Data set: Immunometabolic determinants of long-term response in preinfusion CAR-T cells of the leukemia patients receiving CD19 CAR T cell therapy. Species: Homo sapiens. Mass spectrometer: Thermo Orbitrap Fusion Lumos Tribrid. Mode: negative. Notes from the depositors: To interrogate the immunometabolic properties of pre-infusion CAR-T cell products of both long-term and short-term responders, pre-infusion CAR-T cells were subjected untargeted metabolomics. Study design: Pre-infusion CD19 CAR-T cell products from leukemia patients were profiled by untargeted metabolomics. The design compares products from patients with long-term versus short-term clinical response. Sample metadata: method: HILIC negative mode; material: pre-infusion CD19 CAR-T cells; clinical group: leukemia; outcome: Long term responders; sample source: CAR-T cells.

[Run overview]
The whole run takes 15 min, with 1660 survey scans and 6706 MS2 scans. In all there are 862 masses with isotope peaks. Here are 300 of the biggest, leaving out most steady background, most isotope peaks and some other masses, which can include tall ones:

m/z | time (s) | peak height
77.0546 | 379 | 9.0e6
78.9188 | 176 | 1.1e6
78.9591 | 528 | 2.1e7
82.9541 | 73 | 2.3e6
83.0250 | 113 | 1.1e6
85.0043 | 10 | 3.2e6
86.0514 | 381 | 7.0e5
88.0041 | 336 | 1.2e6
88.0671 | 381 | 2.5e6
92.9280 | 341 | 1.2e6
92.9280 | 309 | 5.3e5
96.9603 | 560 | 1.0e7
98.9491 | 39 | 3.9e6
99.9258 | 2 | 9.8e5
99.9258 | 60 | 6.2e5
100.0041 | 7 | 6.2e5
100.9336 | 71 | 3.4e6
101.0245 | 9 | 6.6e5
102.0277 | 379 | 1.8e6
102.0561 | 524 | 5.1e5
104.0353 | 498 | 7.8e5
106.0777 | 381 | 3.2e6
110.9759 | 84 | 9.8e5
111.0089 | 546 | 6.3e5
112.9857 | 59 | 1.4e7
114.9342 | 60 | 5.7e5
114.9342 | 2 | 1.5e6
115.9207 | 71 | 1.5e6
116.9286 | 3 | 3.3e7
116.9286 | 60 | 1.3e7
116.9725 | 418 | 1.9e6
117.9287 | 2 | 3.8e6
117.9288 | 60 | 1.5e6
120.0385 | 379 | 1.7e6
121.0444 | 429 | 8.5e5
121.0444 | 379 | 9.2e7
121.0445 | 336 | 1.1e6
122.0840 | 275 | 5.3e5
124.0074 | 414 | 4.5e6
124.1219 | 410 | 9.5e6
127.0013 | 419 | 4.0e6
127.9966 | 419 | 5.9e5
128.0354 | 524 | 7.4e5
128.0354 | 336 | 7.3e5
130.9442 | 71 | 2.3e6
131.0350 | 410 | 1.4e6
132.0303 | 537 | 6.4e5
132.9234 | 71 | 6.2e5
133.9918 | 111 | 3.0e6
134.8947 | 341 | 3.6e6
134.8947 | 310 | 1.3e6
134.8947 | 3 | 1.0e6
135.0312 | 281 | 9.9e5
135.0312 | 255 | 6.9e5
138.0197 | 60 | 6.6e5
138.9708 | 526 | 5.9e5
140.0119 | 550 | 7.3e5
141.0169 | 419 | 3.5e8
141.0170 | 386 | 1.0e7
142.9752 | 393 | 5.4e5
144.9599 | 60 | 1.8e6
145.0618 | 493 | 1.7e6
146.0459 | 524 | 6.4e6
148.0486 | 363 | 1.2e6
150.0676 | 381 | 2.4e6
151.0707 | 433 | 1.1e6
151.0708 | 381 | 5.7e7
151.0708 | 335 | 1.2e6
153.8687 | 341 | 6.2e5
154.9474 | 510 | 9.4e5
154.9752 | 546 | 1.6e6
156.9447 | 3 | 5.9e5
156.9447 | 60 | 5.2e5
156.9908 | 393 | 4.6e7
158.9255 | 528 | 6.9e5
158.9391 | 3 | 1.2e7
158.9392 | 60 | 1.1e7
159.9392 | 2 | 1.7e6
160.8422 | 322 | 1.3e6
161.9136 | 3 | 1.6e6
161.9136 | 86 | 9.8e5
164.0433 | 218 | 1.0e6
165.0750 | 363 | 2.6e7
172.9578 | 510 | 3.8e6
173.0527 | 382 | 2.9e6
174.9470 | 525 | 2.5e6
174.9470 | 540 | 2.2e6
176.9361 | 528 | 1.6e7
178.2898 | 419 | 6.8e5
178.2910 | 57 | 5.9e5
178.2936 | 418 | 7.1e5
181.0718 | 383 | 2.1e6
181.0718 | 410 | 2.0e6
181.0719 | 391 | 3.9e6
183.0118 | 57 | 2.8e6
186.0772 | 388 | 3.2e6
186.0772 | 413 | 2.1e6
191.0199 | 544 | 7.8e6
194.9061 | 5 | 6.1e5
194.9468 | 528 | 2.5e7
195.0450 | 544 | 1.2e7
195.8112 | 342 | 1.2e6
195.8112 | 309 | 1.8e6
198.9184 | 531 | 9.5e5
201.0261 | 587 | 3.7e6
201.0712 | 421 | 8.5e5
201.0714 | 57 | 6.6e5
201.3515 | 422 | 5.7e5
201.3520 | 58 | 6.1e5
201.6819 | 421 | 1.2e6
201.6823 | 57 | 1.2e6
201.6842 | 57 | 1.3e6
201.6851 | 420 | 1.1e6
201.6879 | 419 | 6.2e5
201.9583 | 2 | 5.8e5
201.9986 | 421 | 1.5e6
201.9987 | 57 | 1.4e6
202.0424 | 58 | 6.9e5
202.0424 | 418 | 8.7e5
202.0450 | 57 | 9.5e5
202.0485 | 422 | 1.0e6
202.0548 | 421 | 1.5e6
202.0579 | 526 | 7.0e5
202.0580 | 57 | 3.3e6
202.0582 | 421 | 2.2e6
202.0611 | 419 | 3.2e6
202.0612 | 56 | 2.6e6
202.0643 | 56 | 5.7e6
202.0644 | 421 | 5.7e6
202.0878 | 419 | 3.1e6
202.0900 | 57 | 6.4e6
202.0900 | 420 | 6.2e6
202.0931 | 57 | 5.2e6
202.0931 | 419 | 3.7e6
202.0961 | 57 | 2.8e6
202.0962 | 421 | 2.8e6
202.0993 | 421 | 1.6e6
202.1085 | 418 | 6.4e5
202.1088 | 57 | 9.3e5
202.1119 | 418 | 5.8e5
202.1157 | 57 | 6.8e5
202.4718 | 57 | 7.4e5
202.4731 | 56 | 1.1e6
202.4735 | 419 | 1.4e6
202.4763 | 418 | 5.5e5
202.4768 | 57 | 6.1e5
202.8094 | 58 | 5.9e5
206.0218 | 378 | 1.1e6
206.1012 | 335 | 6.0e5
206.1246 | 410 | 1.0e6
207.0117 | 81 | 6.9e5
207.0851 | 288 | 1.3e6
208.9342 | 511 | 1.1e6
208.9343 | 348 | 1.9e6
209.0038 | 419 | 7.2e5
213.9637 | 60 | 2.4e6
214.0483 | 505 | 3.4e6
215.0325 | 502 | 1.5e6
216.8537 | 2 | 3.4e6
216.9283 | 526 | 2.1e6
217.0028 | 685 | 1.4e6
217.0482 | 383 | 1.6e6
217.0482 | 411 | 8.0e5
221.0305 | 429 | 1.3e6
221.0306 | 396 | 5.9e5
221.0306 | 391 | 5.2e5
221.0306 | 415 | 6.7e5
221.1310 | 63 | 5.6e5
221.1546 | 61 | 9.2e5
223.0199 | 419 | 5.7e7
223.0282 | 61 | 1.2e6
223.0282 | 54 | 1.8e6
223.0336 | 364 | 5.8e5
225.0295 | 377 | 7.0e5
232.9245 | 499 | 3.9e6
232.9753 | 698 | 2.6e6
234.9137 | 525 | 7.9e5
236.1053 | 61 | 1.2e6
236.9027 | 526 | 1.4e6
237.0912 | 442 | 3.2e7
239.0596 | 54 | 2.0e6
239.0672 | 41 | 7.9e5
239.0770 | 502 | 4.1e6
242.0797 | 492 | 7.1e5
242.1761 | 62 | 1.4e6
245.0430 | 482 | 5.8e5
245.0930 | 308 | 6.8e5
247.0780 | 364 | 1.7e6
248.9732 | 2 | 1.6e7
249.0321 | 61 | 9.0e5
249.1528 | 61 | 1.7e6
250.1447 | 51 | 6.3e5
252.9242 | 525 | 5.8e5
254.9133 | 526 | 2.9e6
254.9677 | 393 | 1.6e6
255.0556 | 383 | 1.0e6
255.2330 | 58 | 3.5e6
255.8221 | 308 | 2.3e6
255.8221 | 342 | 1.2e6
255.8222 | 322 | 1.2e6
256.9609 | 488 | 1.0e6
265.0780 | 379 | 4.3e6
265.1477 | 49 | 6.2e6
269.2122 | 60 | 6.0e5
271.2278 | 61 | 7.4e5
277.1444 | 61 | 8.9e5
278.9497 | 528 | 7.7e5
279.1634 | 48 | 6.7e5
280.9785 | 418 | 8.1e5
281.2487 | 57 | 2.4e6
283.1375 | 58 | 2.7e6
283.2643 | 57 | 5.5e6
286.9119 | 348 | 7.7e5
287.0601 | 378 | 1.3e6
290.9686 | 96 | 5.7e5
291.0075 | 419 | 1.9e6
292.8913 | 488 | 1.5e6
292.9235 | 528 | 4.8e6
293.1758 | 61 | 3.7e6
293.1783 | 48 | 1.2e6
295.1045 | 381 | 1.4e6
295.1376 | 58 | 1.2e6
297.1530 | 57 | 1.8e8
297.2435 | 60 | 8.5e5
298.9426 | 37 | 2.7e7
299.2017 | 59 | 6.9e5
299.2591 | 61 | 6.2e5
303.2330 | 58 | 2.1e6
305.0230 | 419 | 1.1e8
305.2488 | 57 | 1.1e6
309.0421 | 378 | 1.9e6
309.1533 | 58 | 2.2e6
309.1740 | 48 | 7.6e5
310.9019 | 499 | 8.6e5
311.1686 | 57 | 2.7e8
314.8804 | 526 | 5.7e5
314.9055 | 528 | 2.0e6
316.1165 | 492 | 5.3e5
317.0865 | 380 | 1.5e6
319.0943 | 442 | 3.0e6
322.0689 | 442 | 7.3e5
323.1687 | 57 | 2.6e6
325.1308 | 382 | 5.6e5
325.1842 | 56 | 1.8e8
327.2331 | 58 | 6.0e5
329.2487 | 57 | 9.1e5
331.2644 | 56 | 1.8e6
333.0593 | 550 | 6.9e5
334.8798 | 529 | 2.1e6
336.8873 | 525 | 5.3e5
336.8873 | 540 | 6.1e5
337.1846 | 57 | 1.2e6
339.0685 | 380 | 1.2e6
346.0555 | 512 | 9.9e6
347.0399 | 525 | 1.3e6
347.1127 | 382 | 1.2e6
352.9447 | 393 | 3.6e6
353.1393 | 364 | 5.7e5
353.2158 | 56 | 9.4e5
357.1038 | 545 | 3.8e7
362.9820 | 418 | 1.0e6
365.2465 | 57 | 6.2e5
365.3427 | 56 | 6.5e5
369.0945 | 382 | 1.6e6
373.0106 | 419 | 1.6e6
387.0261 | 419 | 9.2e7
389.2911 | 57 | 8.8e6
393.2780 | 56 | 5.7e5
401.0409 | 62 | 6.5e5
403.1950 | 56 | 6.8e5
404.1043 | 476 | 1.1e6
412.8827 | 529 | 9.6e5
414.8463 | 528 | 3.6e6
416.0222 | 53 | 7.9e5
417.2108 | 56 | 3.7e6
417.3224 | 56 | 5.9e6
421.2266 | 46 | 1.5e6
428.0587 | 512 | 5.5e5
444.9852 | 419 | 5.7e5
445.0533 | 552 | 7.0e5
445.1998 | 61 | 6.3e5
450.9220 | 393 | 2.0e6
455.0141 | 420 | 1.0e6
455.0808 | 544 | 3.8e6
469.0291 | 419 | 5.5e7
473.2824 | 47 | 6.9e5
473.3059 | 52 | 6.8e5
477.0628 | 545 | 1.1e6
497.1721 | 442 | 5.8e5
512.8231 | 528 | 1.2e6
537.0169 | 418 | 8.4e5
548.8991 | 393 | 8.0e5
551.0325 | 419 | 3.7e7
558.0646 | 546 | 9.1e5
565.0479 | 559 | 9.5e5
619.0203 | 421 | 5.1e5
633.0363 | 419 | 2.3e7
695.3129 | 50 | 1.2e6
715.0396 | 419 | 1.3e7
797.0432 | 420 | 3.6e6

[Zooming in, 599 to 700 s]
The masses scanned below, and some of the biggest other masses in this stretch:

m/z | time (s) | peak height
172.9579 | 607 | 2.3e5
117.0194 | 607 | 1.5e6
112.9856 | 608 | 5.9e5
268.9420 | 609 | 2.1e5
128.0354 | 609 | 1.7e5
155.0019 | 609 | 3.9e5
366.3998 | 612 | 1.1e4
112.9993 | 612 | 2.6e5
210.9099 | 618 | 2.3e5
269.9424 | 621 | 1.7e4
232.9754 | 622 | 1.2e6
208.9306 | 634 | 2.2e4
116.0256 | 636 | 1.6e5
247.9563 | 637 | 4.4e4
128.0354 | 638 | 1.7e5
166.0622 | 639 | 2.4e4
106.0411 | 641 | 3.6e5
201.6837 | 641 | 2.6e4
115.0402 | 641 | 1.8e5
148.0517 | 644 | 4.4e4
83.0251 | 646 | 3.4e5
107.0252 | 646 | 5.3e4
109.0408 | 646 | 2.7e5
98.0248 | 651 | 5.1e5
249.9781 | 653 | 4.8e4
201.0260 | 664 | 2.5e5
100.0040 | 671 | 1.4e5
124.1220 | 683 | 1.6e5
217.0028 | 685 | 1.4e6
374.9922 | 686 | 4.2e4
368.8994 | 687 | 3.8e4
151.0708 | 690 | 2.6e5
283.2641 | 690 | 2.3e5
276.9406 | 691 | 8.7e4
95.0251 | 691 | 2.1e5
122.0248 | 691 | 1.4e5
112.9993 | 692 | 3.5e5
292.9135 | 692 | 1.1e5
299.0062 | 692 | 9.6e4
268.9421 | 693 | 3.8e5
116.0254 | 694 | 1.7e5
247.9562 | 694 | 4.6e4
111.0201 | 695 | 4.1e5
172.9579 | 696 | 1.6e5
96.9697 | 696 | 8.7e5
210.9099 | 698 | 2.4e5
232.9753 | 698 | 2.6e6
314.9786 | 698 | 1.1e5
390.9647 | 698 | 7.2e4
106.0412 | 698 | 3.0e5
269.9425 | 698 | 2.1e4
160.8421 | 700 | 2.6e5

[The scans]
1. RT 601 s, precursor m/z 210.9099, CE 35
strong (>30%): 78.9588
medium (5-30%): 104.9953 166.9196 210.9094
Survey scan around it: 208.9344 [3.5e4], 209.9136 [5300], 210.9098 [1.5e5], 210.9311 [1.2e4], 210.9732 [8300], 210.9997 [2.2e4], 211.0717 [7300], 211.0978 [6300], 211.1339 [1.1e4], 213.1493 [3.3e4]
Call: Reads as inorganic or metal-containing ion.

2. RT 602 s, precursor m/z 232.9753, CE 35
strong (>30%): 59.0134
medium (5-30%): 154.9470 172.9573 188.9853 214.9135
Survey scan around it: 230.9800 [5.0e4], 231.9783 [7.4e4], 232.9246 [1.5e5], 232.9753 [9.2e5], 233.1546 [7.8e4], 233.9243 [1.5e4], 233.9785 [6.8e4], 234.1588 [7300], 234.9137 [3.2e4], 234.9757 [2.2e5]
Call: Fragments with one fitting formula: 59.0134 C2H3O2-. Candidate ion formulas, none certain: C7H5O7S-, score 0.43. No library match.

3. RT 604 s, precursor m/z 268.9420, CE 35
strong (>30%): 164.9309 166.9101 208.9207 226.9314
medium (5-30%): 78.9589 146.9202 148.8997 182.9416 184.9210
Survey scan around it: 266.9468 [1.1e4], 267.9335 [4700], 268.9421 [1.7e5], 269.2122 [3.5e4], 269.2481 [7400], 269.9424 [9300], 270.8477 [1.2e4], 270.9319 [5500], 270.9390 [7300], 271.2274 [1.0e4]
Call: Reads as inorganic or metal-containing ion.

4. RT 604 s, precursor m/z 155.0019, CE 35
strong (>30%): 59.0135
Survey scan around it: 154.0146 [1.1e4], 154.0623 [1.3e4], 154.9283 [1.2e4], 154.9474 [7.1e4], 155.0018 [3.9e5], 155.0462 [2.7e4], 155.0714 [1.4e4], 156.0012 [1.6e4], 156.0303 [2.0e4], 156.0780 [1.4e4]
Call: Ion formula probably C3H7O5S-. The call may need more than this one scan.
Chance of each structure for C3H8O5S [M-H]-:
- LLQ, O=S(=O)(O)CC(O)CO (45%)
- 2,2-dihydroxypropane-1-sulfonic acid, CC(O)(O)CS(=O)(=O)O (3%)
- other (52%)
Annotated peaks:
- 59.0135 C2H3O2-

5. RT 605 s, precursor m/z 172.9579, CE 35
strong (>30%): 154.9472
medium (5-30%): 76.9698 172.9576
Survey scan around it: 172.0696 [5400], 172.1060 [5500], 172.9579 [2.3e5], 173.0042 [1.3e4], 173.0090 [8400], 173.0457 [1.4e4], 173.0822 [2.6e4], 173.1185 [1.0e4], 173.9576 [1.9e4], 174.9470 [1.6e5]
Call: Reads as inorganic or metal-containing ion. This scan alone may not settle the call.

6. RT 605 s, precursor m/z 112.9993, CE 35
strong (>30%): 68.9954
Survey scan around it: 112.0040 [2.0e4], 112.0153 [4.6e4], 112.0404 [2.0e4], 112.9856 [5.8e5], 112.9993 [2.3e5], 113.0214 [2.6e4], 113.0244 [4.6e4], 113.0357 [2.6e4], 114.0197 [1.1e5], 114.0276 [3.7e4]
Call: Composition C3HN2O3-; not identified further. Some main peaks are unassigned, so the spectrum may be mixed. The spectrum may be mixed.

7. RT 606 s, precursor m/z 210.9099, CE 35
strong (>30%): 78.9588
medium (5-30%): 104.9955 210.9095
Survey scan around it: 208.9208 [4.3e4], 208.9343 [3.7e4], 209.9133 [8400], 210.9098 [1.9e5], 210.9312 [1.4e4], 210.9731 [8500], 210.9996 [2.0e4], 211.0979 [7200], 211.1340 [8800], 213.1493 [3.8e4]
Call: Reads as inorganic or metal-containing ion.

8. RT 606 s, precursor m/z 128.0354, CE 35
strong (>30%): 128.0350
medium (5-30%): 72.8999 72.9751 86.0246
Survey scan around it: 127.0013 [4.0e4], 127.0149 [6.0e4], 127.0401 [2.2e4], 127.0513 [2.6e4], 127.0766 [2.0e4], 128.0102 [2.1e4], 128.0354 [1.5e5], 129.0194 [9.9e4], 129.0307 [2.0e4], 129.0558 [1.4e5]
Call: Composition C5H6NO3-; not identified further.

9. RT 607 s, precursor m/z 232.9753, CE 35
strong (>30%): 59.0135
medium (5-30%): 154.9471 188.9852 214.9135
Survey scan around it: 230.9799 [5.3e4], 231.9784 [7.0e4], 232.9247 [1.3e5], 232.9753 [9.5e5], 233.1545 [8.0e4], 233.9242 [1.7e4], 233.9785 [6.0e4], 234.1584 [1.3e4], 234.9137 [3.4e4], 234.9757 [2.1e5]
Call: Fragments with one fitting formula: 59.0135 C2H3O2-. Candidate ion formulas, none certain: C7H5O7S-, score 0.44. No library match.

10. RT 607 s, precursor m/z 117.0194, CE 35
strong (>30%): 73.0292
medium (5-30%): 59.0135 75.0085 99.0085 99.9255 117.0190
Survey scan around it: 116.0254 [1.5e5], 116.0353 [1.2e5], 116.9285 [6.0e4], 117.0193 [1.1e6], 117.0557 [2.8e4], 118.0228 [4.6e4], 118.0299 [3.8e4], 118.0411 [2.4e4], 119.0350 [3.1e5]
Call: Tentatively Succinic acid, O=C(O)CCC(=O)O (C4H6O4, [M-H]-).
Chance of each structure for C4H6O4 [M-H]-:
- Succinic acid, O=C(O)CCC(=O)O (63%)
- other (37%)
Annotated peaks:
- 59.0135 C2H3O2-
- 73.0292 C3H5O2-
- 75.0085 C2H3O3-
- 99.0085 C4H3O3-
- 117.0190 precursor

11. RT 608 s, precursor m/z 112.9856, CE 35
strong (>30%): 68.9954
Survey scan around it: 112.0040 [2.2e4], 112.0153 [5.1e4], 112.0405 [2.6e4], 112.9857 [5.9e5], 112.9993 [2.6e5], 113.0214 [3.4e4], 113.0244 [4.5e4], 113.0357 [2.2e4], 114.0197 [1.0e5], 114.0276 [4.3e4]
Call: Ion C2F3O2-, likely [M-H]- of C2HF3O2; structure open. This scan alone may not settle the call.
Chance of each structure for C2HF3O2 [M-H]-:
- Trifluoroacetic acid, O=C(O)C(F)(F)F (43%)
- 2,2-difluoro-2-hydroxyacetyl fluoride, O=C(F)C(O)(F)F (8%)
- 3,3,4-trifluorodioxetane, FC1OOC1(F)F (3%)
- other (46%)
Annotated peaks:
- 68.9954 CF3-

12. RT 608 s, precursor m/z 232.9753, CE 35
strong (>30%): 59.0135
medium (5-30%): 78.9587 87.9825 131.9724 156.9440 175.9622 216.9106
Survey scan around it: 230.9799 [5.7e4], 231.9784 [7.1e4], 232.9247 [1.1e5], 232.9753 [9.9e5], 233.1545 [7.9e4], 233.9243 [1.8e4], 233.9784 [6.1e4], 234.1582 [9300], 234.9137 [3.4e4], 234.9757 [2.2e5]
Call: Fragments with one fitting formula: 59.0135 C2H3O2-. Candidate ion formulas, none certain: C7H5O7S-, score 0.35. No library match.

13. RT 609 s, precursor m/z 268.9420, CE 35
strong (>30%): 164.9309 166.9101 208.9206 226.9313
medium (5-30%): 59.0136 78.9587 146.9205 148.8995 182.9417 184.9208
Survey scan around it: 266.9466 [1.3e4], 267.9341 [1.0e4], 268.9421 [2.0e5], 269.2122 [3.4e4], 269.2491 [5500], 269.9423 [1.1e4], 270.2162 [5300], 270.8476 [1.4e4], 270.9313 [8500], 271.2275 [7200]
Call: Reads as inorganic or metal-containing ion.

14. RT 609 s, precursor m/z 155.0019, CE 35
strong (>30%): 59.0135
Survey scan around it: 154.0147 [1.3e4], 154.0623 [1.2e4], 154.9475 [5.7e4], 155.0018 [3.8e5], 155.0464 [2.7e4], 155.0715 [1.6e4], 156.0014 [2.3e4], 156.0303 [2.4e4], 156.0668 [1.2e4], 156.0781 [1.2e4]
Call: Ion formula probably C3H7O5S-. The call may need more than this one scan.
Chance of each structure for C3H8O5S [M-H]-:
- LLQ, O=S(=O)(O)CC(O)CO (45%)
- 2,2-dihydroxypropane-1-sulfonic acid, CC(O)(O)CS(=O)(=O)O (3%)
- other (52%)
Annotated peaks:
- 59.0135 C2H3O2-

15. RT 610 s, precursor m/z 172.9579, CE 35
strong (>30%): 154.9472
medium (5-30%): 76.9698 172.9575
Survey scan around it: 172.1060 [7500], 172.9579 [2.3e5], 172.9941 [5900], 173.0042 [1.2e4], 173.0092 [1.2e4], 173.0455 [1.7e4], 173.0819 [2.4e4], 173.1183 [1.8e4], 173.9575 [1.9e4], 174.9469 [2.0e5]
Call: Reads as inorganic or metal-containing ion.

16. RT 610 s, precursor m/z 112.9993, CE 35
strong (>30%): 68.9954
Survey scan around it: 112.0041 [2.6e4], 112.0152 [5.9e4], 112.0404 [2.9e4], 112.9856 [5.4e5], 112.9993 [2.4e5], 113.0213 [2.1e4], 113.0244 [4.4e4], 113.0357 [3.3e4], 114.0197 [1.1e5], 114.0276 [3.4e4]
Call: Ion formula probably C3HN2O3-. This scan alone may not settle the call. Some main peaks are unassigned, so the spectrum may be mixed. The spectrum may be mixed.

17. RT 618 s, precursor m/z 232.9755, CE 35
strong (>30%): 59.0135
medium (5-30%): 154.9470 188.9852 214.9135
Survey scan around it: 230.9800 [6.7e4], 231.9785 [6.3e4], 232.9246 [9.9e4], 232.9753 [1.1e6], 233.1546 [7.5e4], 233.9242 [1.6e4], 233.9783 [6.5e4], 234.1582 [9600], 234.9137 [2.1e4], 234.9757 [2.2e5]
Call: Fragments with one fitting formula: 59.0135 C2H3O2-. Candidate ion formulas, none certain: C7H5O7S-, score 0.49. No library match.

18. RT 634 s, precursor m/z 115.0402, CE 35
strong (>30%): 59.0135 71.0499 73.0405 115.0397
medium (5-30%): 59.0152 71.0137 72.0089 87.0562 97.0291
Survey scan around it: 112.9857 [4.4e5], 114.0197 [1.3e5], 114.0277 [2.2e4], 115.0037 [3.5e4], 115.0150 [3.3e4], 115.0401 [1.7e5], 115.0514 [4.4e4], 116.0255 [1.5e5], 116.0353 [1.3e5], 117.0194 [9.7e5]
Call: Composition C5H7O3-; not identified further.
Annotated peaks:
- 59.0135 C2H3O2-
- 71.0137 C3H3O2-
- 71.0499 C4H7O-
- 97.0291 C5H5O2-
- 115.0397 precursor

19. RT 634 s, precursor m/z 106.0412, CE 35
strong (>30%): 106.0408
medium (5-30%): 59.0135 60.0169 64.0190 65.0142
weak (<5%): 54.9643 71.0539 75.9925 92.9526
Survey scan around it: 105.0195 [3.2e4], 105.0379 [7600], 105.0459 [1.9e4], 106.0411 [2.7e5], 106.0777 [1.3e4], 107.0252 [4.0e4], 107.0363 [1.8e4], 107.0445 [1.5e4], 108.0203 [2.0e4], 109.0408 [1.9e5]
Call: Composition C5H4N3-; not identified further. May be an in-source fragment.
Annotated peaks:
- 64.0190 C4H2N-
- 65.0142 C3HN2-
- 106.0408 precursor

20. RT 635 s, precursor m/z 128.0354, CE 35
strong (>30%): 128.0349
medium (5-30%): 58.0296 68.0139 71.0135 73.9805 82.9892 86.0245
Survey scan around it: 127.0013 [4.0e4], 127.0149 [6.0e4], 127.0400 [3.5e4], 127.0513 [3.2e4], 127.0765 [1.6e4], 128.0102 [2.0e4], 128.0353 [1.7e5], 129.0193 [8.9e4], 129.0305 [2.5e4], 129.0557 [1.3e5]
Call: Composition C5H6NO3-; not identified further.
Annotated peaks:
- 58.0296 C2H4NO-
- 68.0139 C3H2NO-
- 71.0135 C3H3O2-
- 86.0245 C3H4NO2-
- 128.0349 precursor

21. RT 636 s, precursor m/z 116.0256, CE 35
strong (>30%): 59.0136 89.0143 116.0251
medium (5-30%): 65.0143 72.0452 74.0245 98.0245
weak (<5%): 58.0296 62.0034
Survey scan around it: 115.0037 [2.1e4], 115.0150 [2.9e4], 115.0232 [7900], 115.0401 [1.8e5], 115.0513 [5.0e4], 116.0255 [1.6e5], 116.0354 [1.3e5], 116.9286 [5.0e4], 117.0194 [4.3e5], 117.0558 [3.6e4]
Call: Ion C6H2N3-, likely [M-H]- of C6H3N3; structure open.

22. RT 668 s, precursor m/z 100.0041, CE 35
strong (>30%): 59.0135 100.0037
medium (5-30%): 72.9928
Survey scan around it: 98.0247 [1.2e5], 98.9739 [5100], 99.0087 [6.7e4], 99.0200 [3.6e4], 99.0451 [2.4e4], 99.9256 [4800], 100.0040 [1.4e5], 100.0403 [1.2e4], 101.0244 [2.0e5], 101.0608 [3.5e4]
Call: Ion C3H2NO3-, likely [M-H]- of C3H3NO3; structure open. Some main peaks are unassigned, so the spectrum may be mixed.

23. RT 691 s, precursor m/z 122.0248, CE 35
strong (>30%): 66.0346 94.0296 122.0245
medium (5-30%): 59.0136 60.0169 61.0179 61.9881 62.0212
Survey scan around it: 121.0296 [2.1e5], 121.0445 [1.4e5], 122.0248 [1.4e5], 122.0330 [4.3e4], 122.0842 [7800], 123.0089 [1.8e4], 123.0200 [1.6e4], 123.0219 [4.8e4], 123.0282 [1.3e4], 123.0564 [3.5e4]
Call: Neutral losses: CO to 94.0296. Candidate ion formulas, none certain: C6H4NO2-, score 0.94. Assuming C6H4NO2-: assigned ions: 94.0296 C5H4NO-, 66.0346 C4H4N-. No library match.

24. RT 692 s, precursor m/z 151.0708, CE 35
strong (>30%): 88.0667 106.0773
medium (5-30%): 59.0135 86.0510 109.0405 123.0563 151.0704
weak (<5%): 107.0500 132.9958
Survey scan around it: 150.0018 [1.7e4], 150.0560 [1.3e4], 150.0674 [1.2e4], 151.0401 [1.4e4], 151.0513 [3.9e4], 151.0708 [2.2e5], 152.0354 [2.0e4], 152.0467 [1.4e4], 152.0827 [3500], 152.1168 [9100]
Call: Fragments with one fitting formula: 59.0135 C2H3O2-. No confident formula. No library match.

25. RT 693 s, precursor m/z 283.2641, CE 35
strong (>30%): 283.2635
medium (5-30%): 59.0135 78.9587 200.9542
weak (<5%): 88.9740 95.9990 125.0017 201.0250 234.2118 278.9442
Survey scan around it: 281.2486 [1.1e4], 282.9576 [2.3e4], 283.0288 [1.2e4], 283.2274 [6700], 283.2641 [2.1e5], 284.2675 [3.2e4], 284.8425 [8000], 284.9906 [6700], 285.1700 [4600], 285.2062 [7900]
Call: Ion C18H35O2-, likely [M-H]- of C18H36O2; structure open.

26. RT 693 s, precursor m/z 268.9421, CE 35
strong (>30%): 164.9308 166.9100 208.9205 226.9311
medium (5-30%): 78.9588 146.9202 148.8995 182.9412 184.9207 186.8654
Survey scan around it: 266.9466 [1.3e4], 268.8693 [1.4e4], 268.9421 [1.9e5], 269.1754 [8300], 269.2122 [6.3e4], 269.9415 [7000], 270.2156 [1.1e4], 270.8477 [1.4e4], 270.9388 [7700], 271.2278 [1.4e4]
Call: Reads as inorganic or metal-containing ion.

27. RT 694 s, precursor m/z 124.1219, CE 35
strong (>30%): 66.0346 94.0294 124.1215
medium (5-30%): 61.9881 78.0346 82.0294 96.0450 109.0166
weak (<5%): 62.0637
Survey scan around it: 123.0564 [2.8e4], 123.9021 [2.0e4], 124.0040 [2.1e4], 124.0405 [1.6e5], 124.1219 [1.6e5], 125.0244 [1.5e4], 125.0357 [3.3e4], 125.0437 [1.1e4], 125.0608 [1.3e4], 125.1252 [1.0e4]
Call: No confident formula. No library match. The spectrum may be mixed.

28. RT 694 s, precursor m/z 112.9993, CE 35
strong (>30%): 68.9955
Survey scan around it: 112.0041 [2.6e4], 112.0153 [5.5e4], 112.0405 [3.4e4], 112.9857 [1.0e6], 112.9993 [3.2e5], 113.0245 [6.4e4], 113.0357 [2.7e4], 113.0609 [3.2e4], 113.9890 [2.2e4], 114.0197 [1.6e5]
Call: Ion formula probably C3HN2O3-. This scan alone may not settle the call. Some main peaks are unassigned, so the spectrum may be mixed. The spectrum may be mixed.

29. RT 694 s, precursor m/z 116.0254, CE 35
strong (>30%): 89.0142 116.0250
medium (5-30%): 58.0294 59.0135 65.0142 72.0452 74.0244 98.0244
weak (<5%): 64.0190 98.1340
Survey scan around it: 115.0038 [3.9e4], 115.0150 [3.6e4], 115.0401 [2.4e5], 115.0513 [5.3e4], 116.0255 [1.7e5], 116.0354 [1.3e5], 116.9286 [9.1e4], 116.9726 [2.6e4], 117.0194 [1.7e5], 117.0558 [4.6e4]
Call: Ion C6H2N3-, likely [M-H]- of C6H3N3; structure open.

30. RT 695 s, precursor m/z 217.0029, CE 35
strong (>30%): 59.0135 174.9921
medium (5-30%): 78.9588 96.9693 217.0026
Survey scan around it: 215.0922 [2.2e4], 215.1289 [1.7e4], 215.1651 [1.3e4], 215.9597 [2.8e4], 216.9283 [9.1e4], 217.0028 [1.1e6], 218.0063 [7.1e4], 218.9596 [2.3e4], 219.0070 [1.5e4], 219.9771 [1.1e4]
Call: Neutral losses: C2H2O to 174.9921. Fragments with one fitting formula: 59.0135 C2H3O2-. Candidate ion formulas, none certain: C4H11O6P2-, score 0.40. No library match.

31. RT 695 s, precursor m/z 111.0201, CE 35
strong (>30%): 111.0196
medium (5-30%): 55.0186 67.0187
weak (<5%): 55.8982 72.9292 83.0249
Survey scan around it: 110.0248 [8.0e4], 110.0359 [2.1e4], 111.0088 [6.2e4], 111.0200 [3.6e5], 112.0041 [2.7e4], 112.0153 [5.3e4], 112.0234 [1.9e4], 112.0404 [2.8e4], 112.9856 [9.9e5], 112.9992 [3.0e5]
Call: Ion C4H3N2O2-, likely [M-H]- of C4H4N2O2; structure open.
Chance of each structure for C4H4N2O2 [M-H]-:
- 5-methyloxadiazole-4-carbaldehyde, Cc1onnc1C=O (11%)
- 1-(oxadiazol-5-yl)ethanone, CC(=O)c1cnno1 (7%)
- 6-hydroxy-4H-pyridazin-3-one, O=C1CC=C(O)N=N1 (6%)
- other (76%)
Annotated peaks:
- 55.0186 C3H3O-
- 83.0249 C3H3N2O-
- 111.0196 precursor

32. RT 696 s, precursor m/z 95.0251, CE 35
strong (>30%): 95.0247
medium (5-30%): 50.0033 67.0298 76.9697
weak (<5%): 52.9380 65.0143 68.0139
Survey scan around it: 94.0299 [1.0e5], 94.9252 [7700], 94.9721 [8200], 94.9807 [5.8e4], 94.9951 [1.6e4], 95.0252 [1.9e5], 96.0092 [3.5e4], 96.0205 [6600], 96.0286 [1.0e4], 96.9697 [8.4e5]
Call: Ion C4H3N2O-, likely [M-H]- of C4H4N2O; structure open.
Chance of each structure for C4H4N2O [M-H]-:
- Pyrimidone, Oc1ncccn1 (33%)
- 1H-imidazole-5-carbaldehyde, O=Cc1cnc[nH]1 (6%)
- 2-Hydroxypyrazine, O=c1cncc[nH]1 (5%)
- 1H-pyrimidin-6-one, O=c1ccnc[nH]1 (5%)
- other (51%)
Annotated peaks:
- 50.0033 C3N-
- 65.0143 C3HN2-
- 67.0298 C3H3N2-
- 68.0139 C3H2NO-
- 95.0247 precursor

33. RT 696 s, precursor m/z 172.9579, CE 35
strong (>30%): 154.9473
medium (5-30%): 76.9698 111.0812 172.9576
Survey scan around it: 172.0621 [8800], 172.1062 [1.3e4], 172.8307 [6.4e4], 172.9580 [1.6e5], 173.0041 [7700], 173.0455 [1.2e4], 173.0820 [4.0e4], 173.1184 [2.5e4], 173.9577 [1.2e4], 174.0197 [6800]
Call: Reads as inorganic or metal-containing ion.

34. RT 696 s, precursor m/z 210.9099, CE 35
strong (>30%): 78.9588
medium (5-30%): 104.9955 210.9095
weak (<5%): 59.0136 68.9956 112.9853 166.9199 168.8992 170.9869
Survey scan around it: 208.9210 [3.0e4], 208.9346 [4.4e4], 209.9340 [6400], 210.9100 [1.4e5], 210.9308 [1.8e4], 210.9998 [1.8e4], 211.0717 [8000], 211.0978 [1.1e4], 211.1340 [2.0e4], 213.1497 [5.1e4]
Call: Reads as inorganic or metal-containing ion.

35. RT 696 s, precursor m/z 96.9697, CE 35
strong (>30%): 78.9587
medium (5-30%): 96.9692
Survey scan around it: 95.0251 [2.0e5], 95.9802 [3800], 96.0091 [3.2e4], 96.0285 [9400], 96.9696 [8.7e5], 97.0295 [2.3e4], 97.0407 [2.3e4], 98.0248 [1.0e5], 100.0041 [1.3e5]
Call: Ion formula probably CH2ClO3-. This ion alone may not settle the call.
Annotated peaks:
- 78.9587 CClO2-
- 96.9692 precursor

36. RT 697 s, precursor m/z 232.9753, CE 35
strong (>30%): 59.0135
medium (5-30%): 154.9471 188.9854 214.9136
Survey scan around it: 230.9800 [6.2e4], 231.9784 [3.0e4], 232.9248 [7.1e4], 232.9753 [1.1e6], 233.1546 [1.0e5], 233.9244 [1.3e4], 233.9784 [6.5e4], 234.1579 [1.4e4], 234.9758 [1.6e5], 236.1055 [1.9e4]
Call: Fragments with one fitting formula: 59.0135 C2H3O2-. Candidate ion formulas, none certain: C7H5O7S-, score 0.46. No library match.

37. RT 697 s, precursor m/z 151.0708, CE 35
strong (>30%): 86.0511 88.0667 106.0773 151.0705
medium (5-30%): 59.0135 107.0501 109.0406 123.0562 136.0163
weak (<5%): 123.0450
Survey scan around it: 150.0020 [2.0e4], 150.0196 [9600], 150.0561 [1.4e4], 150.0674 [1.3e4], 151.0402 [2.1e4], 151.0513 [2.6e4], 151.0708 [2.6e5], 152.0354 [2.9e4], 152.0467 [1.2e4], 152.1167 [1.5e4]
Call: Fragments with one fitting formula: 59.0135 C2H3O2-. No confident formula. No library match.

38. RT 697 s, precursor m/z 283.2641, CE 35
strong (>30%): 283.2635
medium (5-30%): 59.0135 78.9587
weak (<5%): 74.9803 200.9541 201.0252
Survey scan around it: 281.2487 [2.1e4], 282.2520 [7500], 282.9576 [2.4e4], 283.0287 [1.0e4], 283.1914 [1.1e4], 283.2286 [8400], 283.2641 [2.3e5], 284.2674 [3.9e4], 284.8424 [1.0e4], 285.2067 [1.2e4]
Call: Composition C18H35O2-; not identified further.

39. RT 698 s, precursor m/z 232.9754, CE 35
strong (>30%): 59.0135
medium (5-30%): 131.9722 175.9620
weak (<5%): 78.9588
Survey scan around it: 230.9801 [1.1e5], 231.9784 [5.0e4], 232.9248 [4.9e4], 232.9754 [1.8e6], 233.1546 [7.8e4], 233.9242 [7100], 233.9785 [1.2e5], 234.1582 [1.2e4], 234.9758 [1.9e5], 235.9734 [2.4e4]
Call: Fragments with one fitting formula: 59.0135 C2H3O2-. Candidate ion formulas, none certain: C7H5O7S-, score 0.36. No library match.

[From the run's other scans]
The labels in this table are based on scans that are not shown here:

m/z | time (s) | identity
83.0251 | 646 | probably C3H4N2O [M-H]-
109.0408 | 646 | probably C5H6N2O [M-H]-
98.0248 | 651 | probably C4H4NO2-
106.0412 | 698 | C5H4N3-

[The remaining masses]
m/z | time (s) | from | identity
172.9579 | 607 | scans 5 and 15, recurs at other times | probably an inorganic or metal-containing ion (perhaps background, or a peak's tail)
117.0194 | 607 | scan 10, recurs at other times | tentatively Succinic acid, C4H6O4 [M-H]- (perhaps background, or a peak's tail)
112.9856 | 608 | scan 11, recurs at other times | probably C2HF3O2 [M-H]- (perhaps background, or a peak's tail)
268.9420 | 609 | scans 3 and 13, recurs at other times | probably an inorganic or metal-containing ion (perhaps background, or a peak's tail)
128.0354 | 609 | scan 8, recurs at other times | probably C5H6NO3- (perhaps background, or a peak's tail)
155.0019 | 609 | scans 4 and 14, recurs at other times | tentatively C3H7O5S- (perhaps background, or a peak's tail)
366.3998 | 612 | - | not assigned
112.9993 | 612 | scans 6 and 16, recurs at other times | probably C3HN2O3- (the spectrum may be mixed) (perhaps background, or a peak's tail)
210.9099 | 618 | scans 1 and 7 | probably an inorganic or metal-containing ion
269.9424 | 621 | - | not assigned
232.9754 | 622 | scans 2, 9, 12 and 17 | not assigned
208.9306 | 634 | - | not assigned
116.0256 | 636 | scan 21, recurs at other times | probably C6H3N3 [M-H]- (perhaps background, or a peak's tail)
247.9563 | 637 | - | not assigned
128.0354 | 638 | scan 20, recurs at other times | C5H6NO3- (perhaps background, or a peak's tail)
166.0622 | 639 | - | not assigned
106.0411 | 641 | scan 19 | C5H4N3-
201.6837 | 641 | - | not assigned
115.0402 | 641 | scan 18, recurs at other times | C5H7O3- (perhaps background, or a peak's tail)
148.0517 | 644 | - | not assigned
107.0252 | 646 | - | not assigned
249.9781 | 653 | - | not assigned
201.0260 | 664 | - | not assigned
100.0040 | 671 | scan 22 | probably C3H3NO3 [M-H]- (the spectrum may be mixed)
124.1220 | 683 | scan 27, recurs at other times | not assigned (perhaps background, or a peak's tail)
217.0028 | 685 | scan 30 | not assigned
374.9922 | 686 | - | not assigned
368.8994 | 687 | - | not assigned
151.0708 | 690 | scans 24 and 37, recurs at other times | not assigned (perhaps background, or a peak's tail)
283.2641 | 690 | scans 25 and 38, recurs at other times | probably C18H36O2 [M-H]- (perhaps background, or a peak's tail)
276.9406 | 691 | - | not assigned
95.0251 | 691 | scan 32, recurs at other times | probably C4H4N2O [M-H]- (perhaps background, or a peak's tail)
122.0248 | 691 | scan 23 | not assigned
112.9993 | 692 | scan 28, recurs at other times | tentatively C3HN2O3- (the spectrum may be mixed) (perhaps background, or a peak's tail)
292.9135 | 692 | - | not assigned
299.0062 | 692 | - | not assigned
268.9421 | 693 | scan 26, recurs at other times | probably an inorganic or metal-containing ion (perhaps background, or a peak's tail)
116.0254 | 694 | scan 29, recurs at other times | probably C6H3N3 [M-H]- (perhaps background, or a peak's tail)
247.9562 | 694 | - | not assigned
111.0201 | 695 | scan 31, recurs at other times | probably C4H4N2O2 [M-H]- (perhaps background, or a peak's tail)
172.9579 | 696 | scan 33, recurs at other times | probably an inorganic or metal-containing ion (perhaps background, or a peak's tail)
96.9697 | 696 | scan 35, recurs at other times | tentatively CH2ClO3- (perhaps background, or a peak's tail)
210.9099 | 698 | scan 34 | probably an inorganic or metal-containing ion
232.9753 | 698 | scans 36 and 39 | not assigned
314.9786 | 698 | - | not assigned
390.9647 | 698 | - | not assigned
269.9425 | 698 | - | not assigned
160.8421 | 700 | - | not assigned